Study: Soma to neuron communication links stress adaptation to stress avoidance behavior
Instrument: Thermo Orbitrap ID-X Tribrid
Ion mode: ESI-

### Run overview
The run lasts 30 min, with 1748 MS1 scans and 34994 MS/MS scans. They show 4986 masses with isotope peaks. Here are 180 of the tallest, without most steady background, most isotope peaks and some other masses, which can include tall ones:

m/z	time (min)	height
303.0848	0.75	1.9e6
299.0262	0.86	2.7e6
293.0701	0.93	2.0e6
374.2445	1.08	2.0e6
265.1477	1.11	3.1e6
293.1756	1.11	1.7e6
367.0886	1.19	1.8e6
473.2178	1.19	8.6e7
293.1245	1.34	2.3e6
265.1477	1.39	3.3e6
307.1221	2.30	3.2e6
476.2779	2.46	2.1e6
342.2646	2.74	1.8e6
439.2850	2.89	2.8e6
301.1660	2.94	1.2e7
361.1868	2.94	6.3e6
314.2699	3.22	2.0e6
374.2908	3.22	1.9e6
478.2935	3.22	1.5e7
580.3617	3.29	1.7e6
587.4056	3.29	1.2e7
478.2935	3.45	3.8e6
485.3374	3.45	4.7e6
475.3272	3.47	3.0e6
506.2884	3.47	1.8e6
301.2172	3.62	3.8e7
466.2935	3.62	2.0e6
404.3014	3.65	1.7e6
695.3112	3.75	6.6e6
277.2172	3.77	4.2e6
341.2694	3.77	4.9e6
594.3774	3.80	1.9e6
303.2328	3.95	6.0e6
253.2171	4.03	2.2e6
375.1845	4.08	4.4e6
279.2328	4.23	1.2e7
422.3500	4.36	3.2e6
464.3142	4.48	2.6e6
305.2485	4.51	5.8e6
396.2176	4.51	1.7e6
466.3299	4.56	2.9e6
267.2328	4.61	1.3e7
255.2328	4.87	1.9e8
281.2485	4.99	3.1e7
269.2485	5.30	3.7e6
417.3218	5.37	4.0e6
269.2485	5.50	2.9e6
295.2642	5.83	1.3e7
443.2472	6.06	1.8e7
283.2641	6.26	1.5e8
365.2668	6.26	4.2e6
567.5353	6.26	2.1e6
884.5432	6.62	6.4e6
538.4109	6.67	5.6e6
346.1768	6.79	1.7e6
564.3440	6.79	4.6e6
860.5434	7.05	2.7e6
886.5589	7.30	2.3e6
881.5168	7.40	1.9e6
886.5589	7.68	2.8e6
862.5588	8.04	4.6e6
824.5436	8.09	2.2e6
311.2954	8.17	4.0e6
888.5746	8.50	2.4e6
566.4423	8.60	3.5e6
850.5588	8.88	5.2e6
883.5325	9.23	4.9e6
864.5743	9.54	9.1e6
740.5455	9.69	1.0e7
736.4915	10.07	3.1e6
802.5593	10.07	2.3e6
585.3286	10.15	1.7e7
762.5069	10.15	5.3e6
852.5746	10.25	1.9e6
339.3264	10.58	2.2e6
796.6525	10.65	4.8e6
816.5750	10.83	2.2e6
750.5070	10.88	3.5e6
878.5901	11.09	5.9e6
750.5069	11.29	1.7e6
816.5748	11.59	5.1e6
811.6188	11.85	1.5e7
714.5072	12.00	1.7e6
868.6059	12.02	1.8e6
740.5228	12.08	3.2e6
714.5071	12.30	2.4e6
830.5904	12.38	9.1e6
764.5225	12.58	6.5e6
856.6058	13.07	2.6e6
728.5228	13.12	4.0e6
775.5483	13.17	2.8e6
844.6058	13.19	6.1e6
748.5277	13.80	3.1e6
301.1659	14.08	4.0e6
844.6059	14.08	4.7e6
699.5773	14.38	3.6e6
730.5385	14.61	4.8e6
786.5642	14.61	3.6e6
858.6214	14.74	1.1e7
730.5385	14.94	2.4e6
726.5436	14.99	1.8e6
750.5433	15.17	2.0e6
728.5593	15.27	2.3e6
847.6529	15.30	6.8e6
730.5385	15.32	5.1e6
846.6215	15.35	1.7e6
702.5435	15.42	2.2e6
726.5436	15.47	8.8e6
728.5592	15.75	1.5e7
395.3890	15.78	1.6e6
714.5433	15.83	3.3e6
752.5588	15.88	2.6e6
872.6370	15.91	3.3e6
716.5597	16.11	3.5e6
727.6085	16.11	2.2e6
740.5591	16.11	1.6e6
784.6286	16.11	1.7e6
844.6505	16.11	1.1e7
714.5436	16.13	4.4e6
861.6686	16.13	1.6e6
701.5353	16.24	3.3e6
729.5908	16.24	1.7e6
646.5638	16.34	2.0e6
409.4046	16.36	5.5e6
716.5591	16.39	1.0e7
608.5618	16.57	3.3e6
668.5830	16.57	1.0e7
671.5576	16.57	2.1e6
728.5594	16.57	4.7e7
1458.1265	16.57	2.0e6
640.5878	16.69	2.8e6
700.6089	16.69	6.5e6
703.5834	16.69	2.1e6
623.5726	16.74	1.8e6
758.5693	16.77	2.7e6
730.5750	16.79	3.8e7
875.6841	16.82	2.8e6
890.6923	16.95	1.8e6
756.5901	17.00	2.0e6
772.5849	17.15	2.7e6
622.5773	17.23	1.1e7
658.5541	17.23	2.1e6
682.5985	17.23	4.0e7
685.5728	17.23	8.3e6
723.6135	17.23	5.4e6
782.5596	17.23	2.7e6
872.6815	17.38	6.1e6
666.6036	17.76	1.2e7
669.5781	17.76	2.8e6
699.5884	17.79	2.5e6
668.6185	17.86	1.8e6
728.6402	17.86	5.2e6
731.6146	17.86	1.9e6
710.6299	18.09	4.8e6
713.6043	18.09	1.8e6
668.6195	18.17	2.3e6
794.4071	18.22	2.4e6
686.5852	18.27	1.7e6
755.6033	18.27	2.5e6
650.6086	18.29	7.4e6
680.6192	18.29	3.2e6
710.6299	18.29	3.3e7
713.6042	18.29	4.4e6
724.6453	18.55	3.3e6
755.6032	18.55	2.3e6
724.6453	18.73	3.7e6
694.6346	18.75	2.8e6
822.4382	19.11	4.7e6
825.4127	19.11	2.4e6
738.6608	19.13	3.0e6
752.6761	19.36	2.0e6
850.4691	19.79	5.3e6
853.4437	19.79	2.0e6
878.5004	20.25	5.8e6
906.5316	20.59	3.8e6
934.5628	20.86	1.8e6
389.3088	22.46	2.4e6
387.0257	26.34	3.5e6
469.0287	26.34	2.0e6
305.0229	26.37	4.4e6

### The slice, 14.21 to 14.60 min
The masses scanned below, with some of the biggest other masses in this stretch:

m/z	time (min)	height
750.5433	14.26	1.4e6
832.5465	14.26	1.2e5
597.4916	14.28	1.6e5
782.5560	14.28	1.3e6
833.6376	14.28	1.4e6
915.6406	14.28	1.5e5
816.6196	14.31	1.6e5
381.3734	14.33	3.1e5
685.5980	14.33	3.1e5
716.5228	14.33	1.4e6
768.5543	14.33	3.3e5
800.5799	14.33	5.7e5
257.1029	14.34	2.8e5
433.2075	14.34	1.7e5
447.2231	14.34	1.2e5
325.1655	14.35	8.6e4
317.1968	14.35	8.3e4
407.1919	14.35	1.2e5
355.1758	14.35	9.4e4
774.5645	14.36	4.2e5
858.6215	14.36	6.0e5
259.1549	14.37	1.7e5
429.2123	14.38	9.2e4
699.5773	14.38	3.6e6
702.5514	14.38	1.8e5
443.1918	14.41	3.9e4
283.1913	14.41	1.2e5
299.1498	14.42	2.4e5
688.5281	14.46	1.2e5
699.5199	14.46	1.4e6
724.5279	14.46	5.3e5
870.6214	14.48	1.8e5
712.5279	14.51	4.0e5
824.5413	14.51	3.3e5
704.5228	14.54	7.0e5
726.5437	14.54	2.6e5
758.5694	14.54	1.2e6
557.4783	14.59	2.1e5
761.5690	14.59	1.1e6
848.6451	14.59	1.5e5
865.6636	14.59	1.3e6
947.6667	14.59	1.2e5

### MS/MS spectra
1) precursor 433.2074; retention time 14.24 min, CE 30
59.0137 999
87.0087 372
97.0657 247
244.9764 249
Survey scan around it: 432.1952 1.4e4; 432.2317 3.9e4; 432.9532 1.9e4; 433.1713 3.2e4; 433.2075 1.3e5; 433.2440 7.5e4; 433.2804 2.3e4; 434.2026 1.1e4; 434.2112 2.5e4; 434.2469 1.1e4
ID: Best ion formula, uncertain: C20H33O10-. This scan alone may not settle the call. The spectrum may be mixed.
Peaks:
- m/z 97.0657 C6H9O-
- m/z 87.0087 C3H3O3-
- m/z 59.0137 C2H3O2-

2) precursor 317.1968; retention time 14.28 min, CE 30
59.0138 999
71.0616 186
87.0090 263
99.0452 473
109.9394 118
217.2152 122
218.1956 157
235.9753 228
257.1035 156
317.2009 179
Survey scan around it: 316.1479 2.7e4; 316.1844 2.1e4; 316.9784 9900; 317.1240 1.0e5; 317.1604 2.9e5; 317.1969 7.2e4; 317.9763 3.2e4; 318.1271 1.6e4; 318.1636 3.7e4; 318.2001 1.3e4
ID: Composition C16H29O6-; not identified further. Another ion of the same compound would help confirm this.
Peaks:
- m/z 99.0452 C5H7O2-
- m/z 87.0090 C3H3O3-
- m/z 59.0138 C2H3O2-

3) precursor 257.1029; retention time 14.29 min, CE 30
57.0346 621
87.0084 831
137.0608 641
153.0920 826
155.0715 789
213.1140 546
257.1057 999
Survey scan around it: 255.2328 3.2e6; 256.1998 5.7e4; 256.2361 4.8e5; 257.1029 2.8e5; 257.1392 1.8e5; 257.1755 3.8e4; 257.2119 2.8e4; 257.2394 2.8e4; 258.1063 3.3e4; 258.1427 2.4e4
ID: Composition C12H17O6-; not identified further.
Peaks:
- m/z 257.1057 C12H17O6- (precursor)
- m/z 213.1140 C11H17O4- (loss of CO2)
- m/z 155.0715 C8H11O3- (loss of C4H6O3)
- m/z 153.0920 C9H13O2- (loss of C3H4O4)
- m/z 137.0608 C8H9O2- (loss of C4H8O4)
- m/z 87.0084 C3H3O3- (loss of C9H14O3)
- m/z 57.0346 C3H5O-

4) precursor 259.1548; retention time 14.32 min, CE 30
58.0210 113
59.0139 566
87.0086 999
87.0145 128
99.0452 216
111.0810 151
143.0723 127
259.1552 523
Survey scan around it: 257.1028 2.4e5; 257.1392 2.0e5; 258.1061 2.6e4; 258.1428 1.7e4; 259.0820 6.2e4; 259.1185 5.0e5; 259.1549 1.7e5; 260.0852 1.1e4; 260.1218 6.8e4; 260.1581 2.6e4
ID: Composition C13H23O5-; not identified further.
Peaks:
- m/z 259.1552 C13H23O5- (precursor)
- m/z 143.0723 C7H11O3- (loss of C6H12O2)
- m/z 111.0810 C7H11O- (loss of C6H12O4)
- m/z 99.0452 C5H7O2- (loss of C8H16O3)
- m/z 87.0086 C3H3O3- (loss of C10H20O2)
- m/z 59.0139 C2H3O2-

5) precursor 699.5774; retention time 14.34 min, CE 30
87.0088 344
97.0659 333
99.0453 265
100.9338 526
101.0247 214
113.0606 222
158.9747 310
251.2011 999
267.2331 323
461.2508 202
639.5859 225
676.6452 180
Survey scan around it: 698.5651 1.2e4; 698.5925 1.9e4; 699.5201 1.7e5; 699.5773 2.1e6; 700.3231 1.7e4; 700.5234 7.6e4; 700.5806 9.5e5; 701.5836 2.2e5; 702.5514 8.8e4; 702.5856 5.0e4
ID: Reads as inorganic or metal-containing ion. This scan alone may not settle the call.

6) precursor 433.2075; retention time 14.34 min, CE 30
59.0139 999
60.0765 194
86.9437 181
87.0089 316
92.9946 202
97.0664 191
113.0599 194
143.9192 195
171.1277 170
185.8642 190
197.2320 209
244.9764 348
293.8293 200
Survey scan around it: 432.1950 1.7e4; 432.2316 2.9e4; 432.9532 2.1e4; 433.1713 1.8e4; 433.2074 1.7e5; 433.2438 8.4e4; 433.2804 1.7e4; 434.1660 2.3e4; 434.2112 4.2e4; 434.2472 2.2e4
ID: Best ion formula, uncertain: C20H33O10-. This scan alone may not settle the call. Much of the strong signal is not assigned to this ion.

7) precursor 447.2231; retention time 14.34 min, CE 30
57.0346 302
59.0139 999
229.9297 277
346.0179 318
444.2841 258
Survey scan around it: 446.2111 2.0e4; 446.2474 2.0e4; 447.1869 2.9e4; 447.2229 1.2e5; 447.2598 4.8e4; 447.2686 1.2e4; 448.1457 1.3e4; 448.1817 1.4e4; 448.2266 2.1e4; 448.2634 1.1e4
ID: Best ion formula, uncertain: C21H35O10-.
Peaks:
- m/z 59.0139 C2H3O2-
- m/z 57.0346 C3H5O-

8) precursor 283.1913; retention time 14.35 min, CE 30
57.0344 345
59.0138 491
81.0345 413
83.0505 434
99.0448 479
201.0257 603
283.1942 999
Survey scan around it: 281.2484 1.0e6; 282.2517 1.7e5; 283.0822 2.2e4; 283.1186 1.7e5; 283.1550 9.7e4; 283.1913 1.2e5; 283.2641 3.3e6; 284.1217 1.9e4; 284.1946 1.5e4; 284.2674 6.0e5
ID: Composition C16H27O4-; not identified further. This scan alone may not settle the call. The spectrum may be mixed.
Peaks:
- m/z 283.1942 C16H27O4- (precursor)
- m/z 99.0448 C5H7O2- (loss of C11H20O2)
- m/z 83.0505 C5H7O-
- m/z 81.0345 C5H5O-
- m/z 59.0138 C2H3O2-
- m/z 57.0344 C3H5O-

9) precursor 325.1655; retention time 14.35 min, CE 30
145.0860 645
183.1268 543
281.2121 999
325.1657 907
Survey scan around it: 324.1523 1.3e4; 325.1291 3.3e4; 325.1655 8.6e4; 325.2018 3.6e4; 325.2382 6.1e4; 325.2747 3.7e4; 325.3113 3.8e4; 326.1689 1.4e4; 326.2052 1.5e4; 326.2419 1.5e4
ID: Best ion formula, uncertain: C17H25O6-. This scan alone may not settle the call. The spectrum may be mixed.

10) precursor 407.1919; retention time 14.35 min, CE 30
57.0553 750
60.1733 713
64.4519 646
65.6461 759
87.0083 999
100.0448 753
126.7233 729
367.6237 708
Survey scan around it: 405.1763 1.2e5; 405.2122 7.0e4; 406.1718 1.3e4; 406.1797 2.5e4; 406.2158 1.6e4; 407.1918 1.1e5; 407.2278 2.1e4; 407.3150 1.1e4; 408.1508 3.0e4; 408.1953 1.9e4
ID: Best ion formula, uncertain: C18H31O10-. Much of the strong signal is not assigned to this ion.

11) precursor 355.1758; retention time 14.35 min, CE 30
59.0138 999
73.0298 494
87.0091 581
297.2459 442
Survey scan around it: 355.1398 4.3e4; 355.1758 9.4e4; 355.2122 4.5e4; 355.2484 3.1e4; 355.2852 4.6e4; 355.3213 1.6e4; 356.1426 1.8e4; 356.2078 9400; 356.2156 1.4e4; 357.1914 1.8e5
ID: Best ion formula, uncertain: C18H27O7-. The spectrum may be mixed.
Peaks:
- m/z 87.0091 C3H3O3-
- m/z 73.0298 C3H5O2-
- m/z 59.0138 C2H3O2-

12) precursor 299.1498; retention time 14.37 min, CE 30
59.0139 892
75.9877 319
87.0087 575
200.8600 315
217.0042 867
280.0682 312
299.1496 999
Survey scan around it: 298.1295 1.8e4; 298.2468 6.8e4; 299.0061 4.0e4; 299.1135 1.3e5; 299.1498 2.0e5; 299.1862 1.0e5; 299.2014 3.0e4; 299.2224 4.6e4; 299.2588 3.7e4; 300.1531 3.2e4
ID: Composition C15H23O6-; not identified further. This scan alone may not settle the call. The spectrum may be mixed.

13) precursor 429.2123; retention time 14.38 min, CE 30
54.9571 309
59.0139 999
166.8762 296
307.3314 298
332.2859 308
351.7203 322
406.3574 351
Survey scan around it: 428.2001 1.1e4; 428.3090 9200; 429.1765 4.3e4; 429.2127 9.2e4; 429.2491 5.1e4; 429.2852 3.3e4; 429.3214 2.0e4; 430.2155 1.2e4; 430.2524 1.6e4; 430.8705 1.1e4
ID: Best ion formula, uncertain: C21H33O9-. This scan alone may not settle the call. Much of the strong signal is not assigned to this ion. The spectrum may be mixed.

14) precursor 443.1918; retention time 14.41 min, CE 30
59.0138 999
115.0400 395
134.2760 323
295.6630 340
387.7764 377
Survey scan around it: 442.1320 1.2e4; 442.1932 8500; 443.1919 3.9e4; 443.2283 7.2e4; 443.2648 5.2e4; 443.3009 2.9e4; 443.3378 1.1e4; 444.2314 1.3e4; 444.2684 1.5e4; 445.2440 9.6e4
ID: Composition C21H31O10-; not identified further. The spectrum may be mixed.
Peaks:
- m/z 115.0400 C5H7O3-
- m/z 59.0138 C2H3O2-

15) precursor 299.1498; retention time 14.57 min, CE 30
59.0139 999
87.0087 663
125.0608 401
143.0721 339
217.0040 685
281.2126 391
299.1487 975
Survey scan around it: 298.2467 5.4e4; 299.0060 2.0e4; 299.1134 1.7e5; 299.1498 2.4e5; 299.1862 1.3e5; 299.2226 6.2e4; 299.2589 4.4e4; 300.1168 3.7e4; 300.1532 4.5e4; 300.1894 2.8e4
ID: Best ion formula, uncertain: C15H23O6-. This scan alone may not settle the call. The spectrum may be mixed.
Peaks:
- m/z 299.1487 C15H23O6- (precursor)
- m/z 143.0721 C7H11O3- (loss of C8H12O3)
- m/z 125.0608 C7H9O2- (loss of C8H14O4)
- m/z 87.0087 C3H3O3-
- m/z 59.0139 C2H3O2-

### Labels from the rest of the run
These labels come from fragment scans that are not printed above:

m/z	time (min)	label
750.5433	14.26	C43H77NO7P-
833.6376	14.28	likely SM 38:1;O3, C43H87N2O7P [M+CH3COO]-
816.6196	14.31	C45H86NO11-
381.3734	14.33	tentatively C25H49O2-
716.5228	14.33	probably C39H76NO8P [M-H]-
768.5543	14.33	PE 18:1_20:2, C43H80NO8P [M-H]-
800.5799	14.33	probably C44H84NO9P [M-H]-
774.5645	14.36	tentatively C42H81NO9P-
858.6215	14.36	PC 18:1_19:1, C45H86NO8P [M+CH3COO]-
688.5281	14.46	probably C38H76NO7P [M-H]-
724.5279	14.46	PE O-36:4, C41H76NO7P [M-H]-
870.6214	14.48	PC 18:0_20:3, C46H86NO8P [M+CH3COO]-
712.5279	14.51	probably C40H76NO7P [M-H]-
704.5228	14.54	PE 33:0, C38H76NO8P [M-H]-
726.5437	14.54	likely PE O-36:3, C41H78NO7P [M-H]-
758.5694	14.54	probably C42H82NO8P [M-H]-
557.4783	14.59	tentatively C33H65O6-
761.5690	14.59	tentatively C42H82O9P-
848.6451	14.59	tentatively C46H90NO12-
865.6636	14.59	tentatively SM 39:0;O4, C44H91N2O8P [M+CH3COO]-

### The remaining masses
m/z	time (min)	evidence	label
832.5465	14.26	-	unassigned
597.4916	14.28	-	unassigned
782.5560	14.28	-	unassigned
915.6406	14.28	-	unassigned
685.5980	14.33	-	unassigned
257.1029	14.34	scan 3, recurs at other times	C12H17O6- (perhaps background, or a peak's tail)
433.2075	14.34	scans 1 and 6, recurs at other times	tentatively C20H33O10- (the spectrum may be mixed) (perhaps background, or a peak's tail)
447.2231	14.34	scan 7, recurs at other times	tentatively C21H35O10- (perhaps background, or a peak's tail)
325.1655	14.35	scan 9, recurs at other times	tentatively C17H25O6- (the spectrum may be mixed) (perhaps background, or a peak's tail)
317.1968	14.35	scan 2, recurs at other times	probably C16H29O6- (perhaps background, or a peak's tail)
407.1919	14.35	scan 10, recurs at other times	tentatively C18H31O10- (the spectrum may be mixed) (perhaps background, or a peak's tail)
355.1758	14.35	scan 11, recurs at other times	tentatively C18H27O7- (the spectrum may be mixed) (perhaps background, or a peak's tail)
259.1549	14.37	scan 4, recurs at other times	C13H23O5- (perhaps background, or a peak's tail)
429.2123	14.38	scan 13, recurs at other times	tentatively C21H33O9- (the spectrum may be mixed) (perhaps background, or a peak's tail)
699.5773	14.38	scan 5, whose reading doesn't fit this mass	unassigned
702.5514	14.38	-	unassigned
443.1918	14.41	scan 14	C21H31O10- (the spectrum may be mixed)
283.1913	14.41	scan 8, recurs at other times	probably C16H27O4- (the spectrum may be mixed) (perhaps background, or a peak's tail)
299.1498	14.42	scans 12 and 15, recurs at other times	probably C15H23O6- (the spectrum may be mixed) (perhaps background, or a peak's tail)
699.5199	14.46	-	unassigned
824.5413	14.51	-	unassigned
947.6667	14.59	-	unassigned